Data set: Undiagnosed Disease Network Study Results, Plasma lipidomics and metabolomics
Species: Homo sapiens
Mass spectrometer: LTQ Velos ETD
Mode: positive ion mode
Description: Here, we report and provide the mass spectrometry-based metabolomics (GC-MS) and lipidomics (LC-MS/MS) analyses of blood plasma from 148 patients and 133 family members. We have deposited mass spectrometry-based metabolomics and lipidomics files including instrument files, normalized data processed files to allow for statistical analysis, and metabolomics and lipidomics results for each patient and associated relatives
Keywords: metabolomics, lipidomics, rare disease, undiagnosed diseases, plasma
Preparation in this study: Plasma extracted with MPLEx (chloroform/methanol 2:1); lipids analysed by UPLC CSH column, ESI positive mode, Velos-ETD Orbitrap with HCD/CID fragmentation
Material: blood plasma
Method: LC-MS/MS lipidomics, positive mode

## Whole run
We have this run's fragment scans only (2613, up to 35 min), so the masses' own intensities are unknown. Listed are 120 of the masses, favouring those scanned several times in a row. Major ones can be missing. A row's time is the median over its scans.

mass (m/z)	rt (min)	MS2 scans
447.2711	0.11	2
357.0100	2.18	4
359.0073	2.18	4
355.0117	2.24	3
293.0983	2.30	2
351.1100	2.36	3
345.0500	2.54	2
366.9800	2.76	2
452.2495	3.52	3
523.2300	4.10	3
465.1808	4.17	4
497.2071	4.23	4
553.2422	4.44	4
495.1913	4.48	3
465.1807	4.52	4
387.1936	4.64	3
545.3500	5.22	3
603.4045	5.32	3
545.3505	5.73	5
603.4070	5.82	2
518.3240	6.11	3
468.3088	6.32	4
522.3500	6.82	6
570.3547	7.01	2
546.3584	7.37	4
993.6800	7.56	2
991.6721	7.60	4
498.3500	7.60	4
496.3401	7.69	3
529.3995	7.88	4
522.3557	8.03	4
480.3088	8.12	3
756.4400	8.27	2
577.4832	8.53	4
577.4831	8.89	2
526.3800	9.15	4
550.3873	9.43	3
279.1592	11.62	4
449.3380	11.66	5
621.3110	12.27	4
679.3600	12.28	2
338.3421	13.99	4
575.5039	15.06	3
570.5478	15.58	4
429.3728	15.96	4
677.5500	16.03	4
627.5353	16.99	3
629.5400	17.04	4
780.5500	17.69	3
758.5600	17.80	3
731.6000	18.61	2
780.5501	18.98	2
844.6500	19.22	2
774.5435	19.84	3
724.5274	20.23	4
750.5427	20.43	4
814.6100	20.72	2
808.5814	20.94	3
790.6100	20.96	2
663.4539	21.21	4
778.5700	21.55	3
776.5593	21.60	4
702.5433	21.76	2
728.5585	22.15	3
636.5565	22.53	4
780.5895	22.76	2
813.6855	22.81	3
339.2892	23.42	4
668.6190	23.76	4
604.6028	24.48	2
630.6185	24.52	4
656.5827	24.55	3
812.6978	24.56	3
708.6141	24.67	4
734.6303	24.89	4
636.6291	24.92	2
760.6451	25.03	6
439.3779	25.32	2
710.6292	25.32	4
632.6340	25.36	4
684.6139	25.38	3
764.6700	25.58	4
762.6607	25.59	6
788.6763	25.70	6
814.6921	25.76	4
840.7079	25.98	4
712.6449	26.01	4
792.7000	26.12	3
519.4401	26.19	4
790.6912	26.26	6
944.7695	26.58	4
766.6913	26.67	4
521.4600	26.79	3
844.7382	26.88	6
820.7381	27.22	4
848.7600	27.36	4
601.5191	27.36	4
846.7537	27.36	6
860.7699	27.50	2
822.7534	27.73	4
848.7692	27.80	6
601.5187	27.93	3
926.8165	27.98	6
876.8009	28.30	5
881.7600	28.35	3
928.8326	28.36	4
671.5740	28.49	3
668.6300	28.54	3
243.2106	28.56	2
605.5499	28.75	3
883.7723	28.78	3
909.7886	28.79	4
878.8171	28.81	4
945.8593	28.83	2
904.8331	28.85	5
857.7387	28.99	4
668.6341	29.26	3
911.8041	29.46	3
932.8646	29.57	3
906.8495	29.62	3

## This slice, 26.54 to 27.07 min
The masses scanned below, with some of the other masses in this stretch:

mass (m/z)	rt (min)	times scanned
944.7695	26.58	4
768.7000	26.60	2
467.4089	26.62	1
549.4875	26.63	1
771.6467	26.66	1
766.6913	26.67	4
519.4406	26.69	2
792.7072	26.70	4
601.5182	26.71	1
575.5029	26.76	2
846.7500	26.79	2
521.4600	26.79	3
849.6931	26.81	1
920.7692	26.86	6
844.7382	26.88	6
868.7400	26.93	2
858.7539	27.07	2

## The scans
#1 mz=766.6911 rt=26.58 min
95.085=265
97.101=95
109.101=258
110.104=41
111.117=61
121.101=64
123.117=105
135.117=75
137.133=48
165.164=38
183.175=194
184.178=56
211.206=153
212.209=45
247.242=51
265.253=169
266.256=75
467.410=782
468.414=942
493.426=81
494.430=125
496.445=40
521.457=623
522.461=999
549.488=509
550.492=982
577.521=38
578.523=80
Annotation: Level 3: TG 44:1 | C47H88O6 | [M+NH4]+.
Peak formulas, by exact mass:
95.085: C7H11+
97.101: C7H13+
109.101: C8H13+
111.117: C8H15+
121.101: C9H13+
123.117: C9H15+
135.117: C10H15+
137.133: C10H17+
183.175: C12H23O+
211.206: C14H27O+
247.242: C18H31+
265.253: C18H33O+
467.410: C29H55O4+
493.426: C31H57O4+
521.457: C33H61O4+
549.488: C35H65O4+

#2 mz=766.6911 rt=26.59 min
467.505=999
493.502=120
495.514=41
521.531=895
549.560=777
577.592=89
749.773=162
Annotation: Best ion formula, uncertain: C47H92NO6+. This scan alone may not settle the call.
Peak formulas, by exact mass:
495.514: C33H67O2+
521.531: C35H69O2+
549.560: C37H73O2+
577.592: C39H77O2+

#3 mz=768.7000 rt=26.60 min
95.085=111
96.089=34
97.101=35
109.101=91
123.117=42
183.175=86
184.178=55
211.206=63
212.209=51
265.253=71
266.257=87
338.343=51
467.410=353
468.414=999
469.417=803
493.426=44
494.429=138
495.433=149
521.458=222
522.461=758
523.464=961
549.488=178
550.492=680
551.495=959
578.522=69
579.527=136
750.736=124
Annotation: Best ion formula, uncertain: C47H92NO6+. What was isolated is the M+2 isotope of that ion.

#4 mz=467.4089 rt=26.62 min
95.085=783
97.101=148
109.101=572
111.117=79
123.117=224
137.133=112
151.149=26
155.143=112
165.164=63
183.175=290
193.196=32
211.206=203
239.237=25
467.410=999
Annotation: Best ion formula, uncertain: C29H55O4+.
Peak formulas, by exact mass:
95.085: C7H11+
97.101: C7H13+
109.101: C8H13+
111.117: C8H15+
123.117: C9H15+
137.133: C10H17+
155.143: C10H19O+
165.164: C12H21+
183.175: C12H23O+
193.196: C14H25+
211.206: C14H27O+
467.410: precursor

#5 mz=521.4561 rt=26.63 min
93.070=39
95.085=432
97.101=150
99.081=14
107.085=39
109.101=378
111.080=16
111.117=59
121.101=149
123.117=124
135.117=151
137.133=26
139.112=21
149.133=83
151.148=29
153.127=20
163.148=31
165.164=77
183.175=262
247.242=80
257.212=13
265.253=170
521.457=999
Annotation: Ion formula C33H61O4+; adduct and structure open. Class: Glycerolipids.
Peak formulas, by exact mass:
93.070: C7H9+
95.085: C7H11+
97.101: C7H13+
107.085: C8H11+
109.101: C8H13+
111.117: C8H15+
121.101: C9H13+
123.117: C9H15+
135.117: C10H15+
137.133: C10H17+
139.112: C9H15O+
149.133: C11H17+
151.148: C11H19+
153.127: C10H17O+
163.148: C12H19+
165.164: C12H21+
183.175: C12H23O+
247.242: C18H31+
265.253: C18H33O+
521.457: precursor

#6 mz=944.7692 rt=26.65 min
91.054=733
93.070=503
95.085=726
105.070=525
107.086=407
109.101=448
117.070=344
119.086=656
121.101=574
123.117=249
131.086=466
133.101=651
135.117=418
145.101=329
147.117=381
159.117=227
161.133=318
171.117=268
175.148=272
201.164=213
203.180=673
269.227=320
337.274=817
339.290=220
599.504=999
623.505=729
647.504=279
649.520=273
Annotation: [M+NH4]+ of TG 58:10, C61H98O6 (rule-based lipid annotation).
Peak formulas, by exact mass:
91.054: C7H7+
93.070: C7H9+
95.085: C7H11+
105.070: C8H9+
107.086: C8H11+
109.101: C8H13+
117.070: C9H9+
119.086: C9H11+
121.101: C9H13+
123.117: C9H15+
131.086: C10H11+
133.101: C10H13+
135.117: C10H15+
145.101: C11H13+
147.117: C11H15+
159.117: C12H15+
161.133: C12H17+
171.117: C13H15+
175.148: C13H19+
201.164: C15H21+
203.180: C15H23+
269.227: C20H29+
337.274: C21H37O3+
339.290: C21H39O3+
599.504: C39H67O4+
623.505: C41H67O4+
647.504: C43H67O4+
649.520: C43H69O4+

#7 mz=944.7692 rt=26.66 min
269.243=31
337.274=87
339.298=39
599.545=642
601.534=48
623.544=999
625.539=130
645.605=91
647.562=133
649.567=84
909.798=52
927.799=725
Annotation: Best ion formula, uncertain: C61H102NO6+. This scan alone may not settle the call.
Peak formulas, by exact mass:
337.274: C21H37O3+
599.545: C43H69N+•
601.534: C43H69O+
625.539: C38H73O6+
645.605: C39H81O6+
647.562: C41H75O5+

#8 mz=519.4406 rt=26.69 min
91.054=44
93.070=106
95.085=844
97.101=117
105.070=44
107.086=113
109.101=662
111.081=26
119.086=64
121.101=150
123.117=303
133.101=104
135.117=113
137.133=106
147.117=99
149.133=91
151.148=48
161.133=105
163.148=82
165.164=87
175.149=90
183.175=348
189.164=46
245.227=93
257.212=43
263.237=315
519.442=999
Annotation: Ion formula C33H59O4+; adduct and structure open. Class: Glycerolipids.
Peak formulas, by exact mass:
91.054: C7H7+
93.070: C7H9+
95.085: C7H11+
97.101: C7H13+
105.070: C8H9+
107.086: C8H11+
109.101: C8H13+
119.086: C9H11+
121.101: C9H13+
123.117: C9H15+
133.101: C10H13+
135.117: C10H15+
137.133: C10H17+
147.117: C11H15+
149.133: C11H17+
151.148: C11H19+
161.133: C12H17+
163.148: C12H19+
165.164: C12H21+
175.149: C13H19+
183.175: C12H23O+
189.164: C14H21+
245.227: C18H29+
257.212: C15H29O3+
263.237: C18H31O+
519.442: precursor

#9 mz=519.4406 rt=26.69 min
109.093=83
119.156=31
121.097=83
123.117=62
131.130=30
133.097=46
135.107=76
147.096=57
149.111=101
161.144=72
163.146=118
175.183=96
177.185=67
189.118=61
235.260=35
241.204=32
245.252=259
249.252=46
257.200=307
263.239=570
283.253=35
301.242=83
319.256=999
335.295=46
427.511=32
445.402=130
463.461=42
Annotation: Best ion formula, uncertain: C33H59O4+. This scan alone may not settle the call.

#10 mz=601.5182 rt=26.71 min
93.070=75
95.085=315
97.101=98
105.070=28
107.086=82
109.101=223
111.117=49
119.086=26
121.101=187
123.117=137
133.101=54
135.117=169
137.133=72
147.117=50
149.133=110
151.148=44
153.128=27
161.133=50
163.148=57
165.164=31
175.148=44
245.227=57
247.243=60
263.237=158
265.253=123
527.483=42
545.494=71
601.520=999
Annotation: C39H69O4+; most likely C39H70O5 as [M+H-H2O]+. No structure assigned.
Peak formulas, by exact mass:
93.070: C7H9+
95.085: C7H11+
97.101: C7H13+
105.070: C8H9+
107.086: C8H11+
109.101: C8H13+
111.117: C8H15+
119.086: C9H11+
121.101: C9H13+
123.117: C9H15+
133.101: C10H13+
135.117: C10H15+
137.133: C10H17+
147.117: C11H15+
149.133: C11H17+
151.148: C11H19+
153.128: C10H17O+
161.133: C12H17+
163.148: C12H19+
165.164: C12H21+
175.148: C13H19+
245.227: C18H29+
247.243: C18H31+
263.237: C18H31O+
265.253: C18H33O+
527.483: C36H63O2+ (loss of C3H6O2)
545.494: C36H65O3+ (loss of C3H4O)
601.520: precursor

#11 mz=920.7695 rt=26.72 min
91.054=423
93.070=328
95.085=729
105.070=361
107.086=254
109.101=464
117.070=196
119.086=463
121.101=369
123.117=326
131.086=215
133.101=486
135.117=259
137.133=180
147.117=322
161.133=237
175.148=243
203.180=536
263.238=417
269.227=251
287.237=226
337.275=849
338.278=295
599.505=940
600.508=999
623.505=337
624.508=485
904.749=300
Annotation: Lipid: TG 56:8 (C59H98O6, [M+NH4]+).
Peak formulas, by exact mass:
91.054: C7H7+
93.070: C7H9+
95.085: C7H11+
105.070: C8H9+
107.086: C8H11+
109.101: C8H13+
117.070: C9H9+
119.086: C9H11+
121.101: C9H13+
123.117: C9H15+
131.086: C10H11+
133.101: C10H13+
135.117: C10H15+
137.133: C10H17+
147.117: C11H15+
161.133: C12H17+
175.148: C13H19+
203.180: C15H23+
263.238: C18H31O+
269.227: C20H29+
287.237: C20H31O+
337.275: C21H37O3+
599.505: C39H67O4+
600.508: C39H68O4+•
623.505: C41H67O4+
904.749: C59H100O6+•

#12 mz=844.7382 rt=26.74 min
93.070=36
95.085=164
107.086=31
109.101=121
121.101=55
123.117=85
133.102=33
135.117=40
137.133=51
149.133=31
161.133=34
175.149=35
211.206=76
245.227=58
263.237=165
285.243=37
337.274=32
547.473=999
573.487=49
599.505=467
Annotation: [M+NH4]+ of TG 50:4, C53H94O6 (rule-based lipid annotation).
Peak formulas, by exact mass:
95.085: C7H11+
109.101: C8H13+
121.101: C9H13+
123.117: C9H15+
137.133: C10H17+
211.206: C14H27O+
245.227: C18H29+
263.237: C18H31O+
547.473: C35H63O4+
573.487: C37H65O4+
599.505: C39H67O4+

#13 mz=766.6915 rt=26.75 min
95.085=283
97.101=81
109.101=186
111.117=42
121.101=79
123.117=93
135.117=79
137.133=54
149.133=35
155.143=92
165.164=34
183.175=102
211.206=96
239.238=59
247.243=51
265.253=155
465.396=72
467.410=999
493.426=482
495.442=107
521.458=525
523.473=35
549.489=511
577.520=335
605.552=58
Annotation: Level 3: TG 44:1 | C47H88O6 | [M+NH4]+. Only the total of carbons and double bonds is known.
Peak formulas, by exact mass:
95.085: C7H11+
97.101: C7H13+
109.101: C8H13+
111.117: C8H15+
121.101: C9H13+
123.117: C9H15+
135.117: C10H15+
137.133: C10H17+
155.143: C10H19O+
183.175: C12H23O+
211.206: C14H27O+
239.238: C16H31O+
247.243: C18H31+
265.253: C18H33O+
465.396: C29H53O4+
467.410: C29H55O4+
493.426: C31H57O4+
495.442: C31H59O4+
521.458: C33H61O4+
549.489: C35H65O4+
577.520: C37H69O4+
605.552: C39H73O4+

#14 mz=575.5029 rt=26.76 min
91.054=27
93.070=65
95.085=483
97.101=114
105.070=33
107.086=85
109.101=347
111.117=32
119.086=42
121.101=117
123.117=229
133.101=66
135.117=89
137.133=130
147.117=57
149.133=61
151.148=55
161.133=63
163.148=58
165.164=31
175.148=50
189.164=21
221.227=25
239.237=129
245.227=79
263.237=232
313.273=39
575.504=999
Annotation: C37H67O4+; most likely C37H68O5 as [M+H-H2O]+. No structure assigned. Class: Glycerolipids.
Peak formulas, by exact mass:
91.054: C7H7+
93.070: C7H9+
95.085: C7H11+
97.101: C7H13+
105.070: C8H9+
107.086: C8H11+
109.101: C8H13+
111.117: C8H15+
119.086: C9H11+
121.101: C9H13+
123.117: C9H15+
133.101: C10H13+
135.117: C10H15+
137.133: C10H17+
147.117: C11H15+
149.133: C11H17+
151.148: C11H19+
161.133: C12H17+
163.148: C12H19+
165.164: C12H21+
175.148: C13H19+
189.164: C14H21+
221.227: C16H29+
239.237: C16H31O+
245.227: C18H29+
263.237: C18H31O+
313.273: C19H37O3+
575.504: precursor

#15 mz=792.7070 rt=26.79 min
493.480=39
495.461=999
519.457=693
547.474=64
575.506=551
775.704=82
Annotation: Ion formula C49H94NO6+; adduct and structure open.

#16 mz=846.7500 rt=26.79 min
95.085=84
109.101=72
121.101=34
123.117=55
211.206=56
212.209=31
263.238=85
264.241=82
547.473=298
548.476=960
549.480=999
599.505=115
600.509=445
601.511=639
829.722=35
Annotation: Ion formula C53H100NO6+; adduct and structure open. This scan alone may not settle the call.

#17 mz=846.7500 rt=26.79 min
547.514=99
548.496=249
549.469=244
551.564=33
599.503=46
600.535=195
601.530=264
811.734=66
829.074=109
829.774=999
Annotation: Best ion formula, uncertain: C53H98NO6+. What was isolated is the M+2 isotope of that ion.

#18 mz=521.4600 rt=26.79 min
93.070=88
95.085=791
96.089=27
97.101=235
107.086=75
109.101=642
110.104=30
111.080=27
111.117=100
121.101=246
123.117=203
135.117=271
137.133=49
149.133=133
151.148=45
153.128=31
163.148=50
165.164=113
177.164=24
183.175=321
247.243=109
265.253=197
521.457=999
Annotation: C33H61O4+; most likely C33H62O5 as [M+H-H2O]+. No structure assigned.
Peak formulas, by exact mass:
93.070: C7H9+
95.085: C7H11+
97.101: C7H13+
107.086: C8H11+
109.101: C8H13+
111.117: C8H15+
121.101: C9H13+
123.117: C9H15+
135.117: C10H15+
137.133: C10H17+
149.133: C11H17+
151.148: C11H19+
163.148: C12H19+
165.164: C12H21+
183.175: C12H23O+
247.243: C18H31+
265.253: C18H33O+
521.457: precursor

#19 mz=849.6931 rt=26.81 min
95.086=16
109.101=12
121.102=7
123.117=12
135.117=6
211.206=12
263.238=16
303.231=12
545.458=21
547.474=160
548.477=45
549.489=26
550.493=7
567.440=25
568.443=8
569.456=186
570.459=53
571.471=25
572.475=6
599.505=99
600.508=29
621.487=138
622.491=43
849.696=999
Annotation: Appears at about the same time as scan 12, and the two masses fit one molecule, C53H94O6, as [M+NH4]+ there and [M+Na]+ here. The ion is then C53H94NaO6+.
Peak formulas, by exact mass:
95.086: C7H11+
109.101: C8H13+
123.117: C9H15+
211.206: C14H27O+
263.238: C18H31O+
547.474: C35H63O4+
599.505: C39H67O4+
621.487: C39H66NaO4+
849.696: precursor

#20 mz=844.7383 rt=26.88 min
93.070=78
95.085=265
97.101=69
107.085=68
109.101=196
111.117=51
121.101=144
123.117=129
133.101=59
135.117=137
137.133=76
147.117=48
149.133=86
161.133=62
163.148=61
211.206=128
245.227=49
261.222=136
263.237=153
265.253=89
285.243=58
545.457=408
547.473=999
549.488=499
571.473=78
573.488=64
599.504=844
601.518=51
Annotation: triacylglycerol; TG 50:4; C53H94O6; [M+NH4]+.
Peak formulas, by exact mass:
93.070: C7H9+
95.085: C7H11+
97.101: C7H13+
107.085: C8H11+
109.101: C8H13+
111.117: C8H15+
121.101: C9H13+
123.117: C9H15+
133.101: C10H13+
135.117: C10H15+
137.133: C10H17+
147.117: C11H15+
149.133: C11H17+
161.133: C12H17+
163.148: C12H19+
211.206: C14H27O+
245.227: C18H29+
261.222: C18H29O+
263.237: C18H31O+
265.253: C18H33O+
285.243: C17H33O3+
545.457: C35H61O4+
547.473: C35H63O4+
549.488: C35H65O4+
571.473: C37H63O4+
573.488: C37H65O4+
599.504: C39H67O4+
601.518: C39H69O4+

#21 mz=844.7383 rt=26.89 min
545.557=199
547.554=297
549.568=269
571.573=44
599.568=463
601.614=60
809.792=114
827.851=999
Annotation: Best ion formula, uncertain: C53H98NO6+.

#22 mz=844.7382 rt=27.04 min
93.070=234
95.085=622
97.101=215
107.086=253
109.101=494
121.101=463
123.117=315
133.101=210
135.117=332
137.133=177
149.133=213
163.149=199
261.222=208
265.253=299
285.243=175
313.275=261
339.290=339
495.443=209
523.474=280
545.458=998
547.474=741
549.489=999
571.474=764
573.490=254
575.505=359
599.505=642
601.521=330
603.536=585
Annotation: Level 3: TG 50:4 | C53H94O6 | [M+NH4]+.
Peak formulas, by exact mass:
93.070: C7H9+
95.085: C7H11+
97.101: C7H13+
107.086: C8H11+
109.101: C8H13+
121.101: C9H13+
123.117: C9H15+
133.101: C10H13+
135.117: C10H15+
137.133: C10H17+
149.133: C11H17+
163.149: C12H19+
261.222: C18H29O+
265.253: C18H33O+
285.243: C17H33O3+
313.275: C19H37O3+
339.290: C21H39O3+
495.443: C31H59O4+
523.474: C33H63O4+
545.458: C35H61O4+
547.474: C35H63O4+
549.489: C35H65O4+
571.474: C37H63O4+
573.490: C37H65O4+
575.505: C37H67O4+
599.505: C39H67O4+
601.521: C39H69O4+
603.536: C39H71O4+

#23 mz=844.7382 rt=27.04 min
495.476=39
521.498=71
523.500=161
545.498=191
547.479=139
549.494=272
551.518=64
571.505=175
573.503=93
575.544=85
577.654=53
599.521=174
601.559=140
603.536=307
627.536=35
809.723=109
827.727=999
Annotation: Best ion formula, uncertain: C53H98NO6+.

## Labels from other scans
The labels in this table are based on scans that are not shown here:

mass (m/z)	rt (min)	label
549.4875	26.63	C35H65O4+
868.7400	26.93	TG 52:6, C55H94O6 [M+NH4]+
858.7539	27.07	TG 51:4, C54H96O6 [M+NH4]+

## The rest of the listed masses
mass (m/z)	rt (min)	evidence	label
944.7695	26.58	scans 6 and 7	TG 58:10, C61H98O6 [M+NH4]+
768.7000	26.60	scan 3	perhaps an isotope peak of C47H92NO6+
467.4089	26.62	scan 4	tentatively C29H55O4+
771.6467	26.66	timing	probably [M+Na]+ of the molecule that gives 766.6913 (TG 44:1)
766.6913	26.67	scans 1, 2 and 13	TG 44:1, C47H88O6 [M+NH4]+
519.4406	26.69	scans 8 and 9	C33H59O4+
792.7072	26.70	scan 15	probably C49H94NO6+
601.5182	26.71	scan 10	probably C39H70O5 [M+H-H2O]+
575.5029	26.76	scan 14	probably C37H68O5 [M+H-H2O]+
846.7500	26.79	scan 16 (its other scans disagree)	probably C53H100NO6+
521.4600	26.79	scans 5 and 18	probably C33H62O5 [M+H-H2O]+
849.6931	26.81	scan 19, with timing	probably [M+Na]+ of the molecule that gives 844.7382 (TG 50:4)
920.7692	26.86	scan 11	TG 56:8, C59H98O6 [M+NH4]+
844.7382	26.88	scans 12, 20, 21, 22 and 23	TG 50:4, C53H94O6 [M+NH4]+

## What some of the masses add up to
- At 26.67 min, 2 masses probably come from one molecule, TG 44:1 (C47H88O6): 766.6913 [M+NH4]+ and 771.6467 [M+Na]+.
- At 26.88 min, 2 masses probably come from one molecule, TG 50:4 (C53H94O6): 844.7382 [M+NH4]+ and 849.6931 [M+Na]+.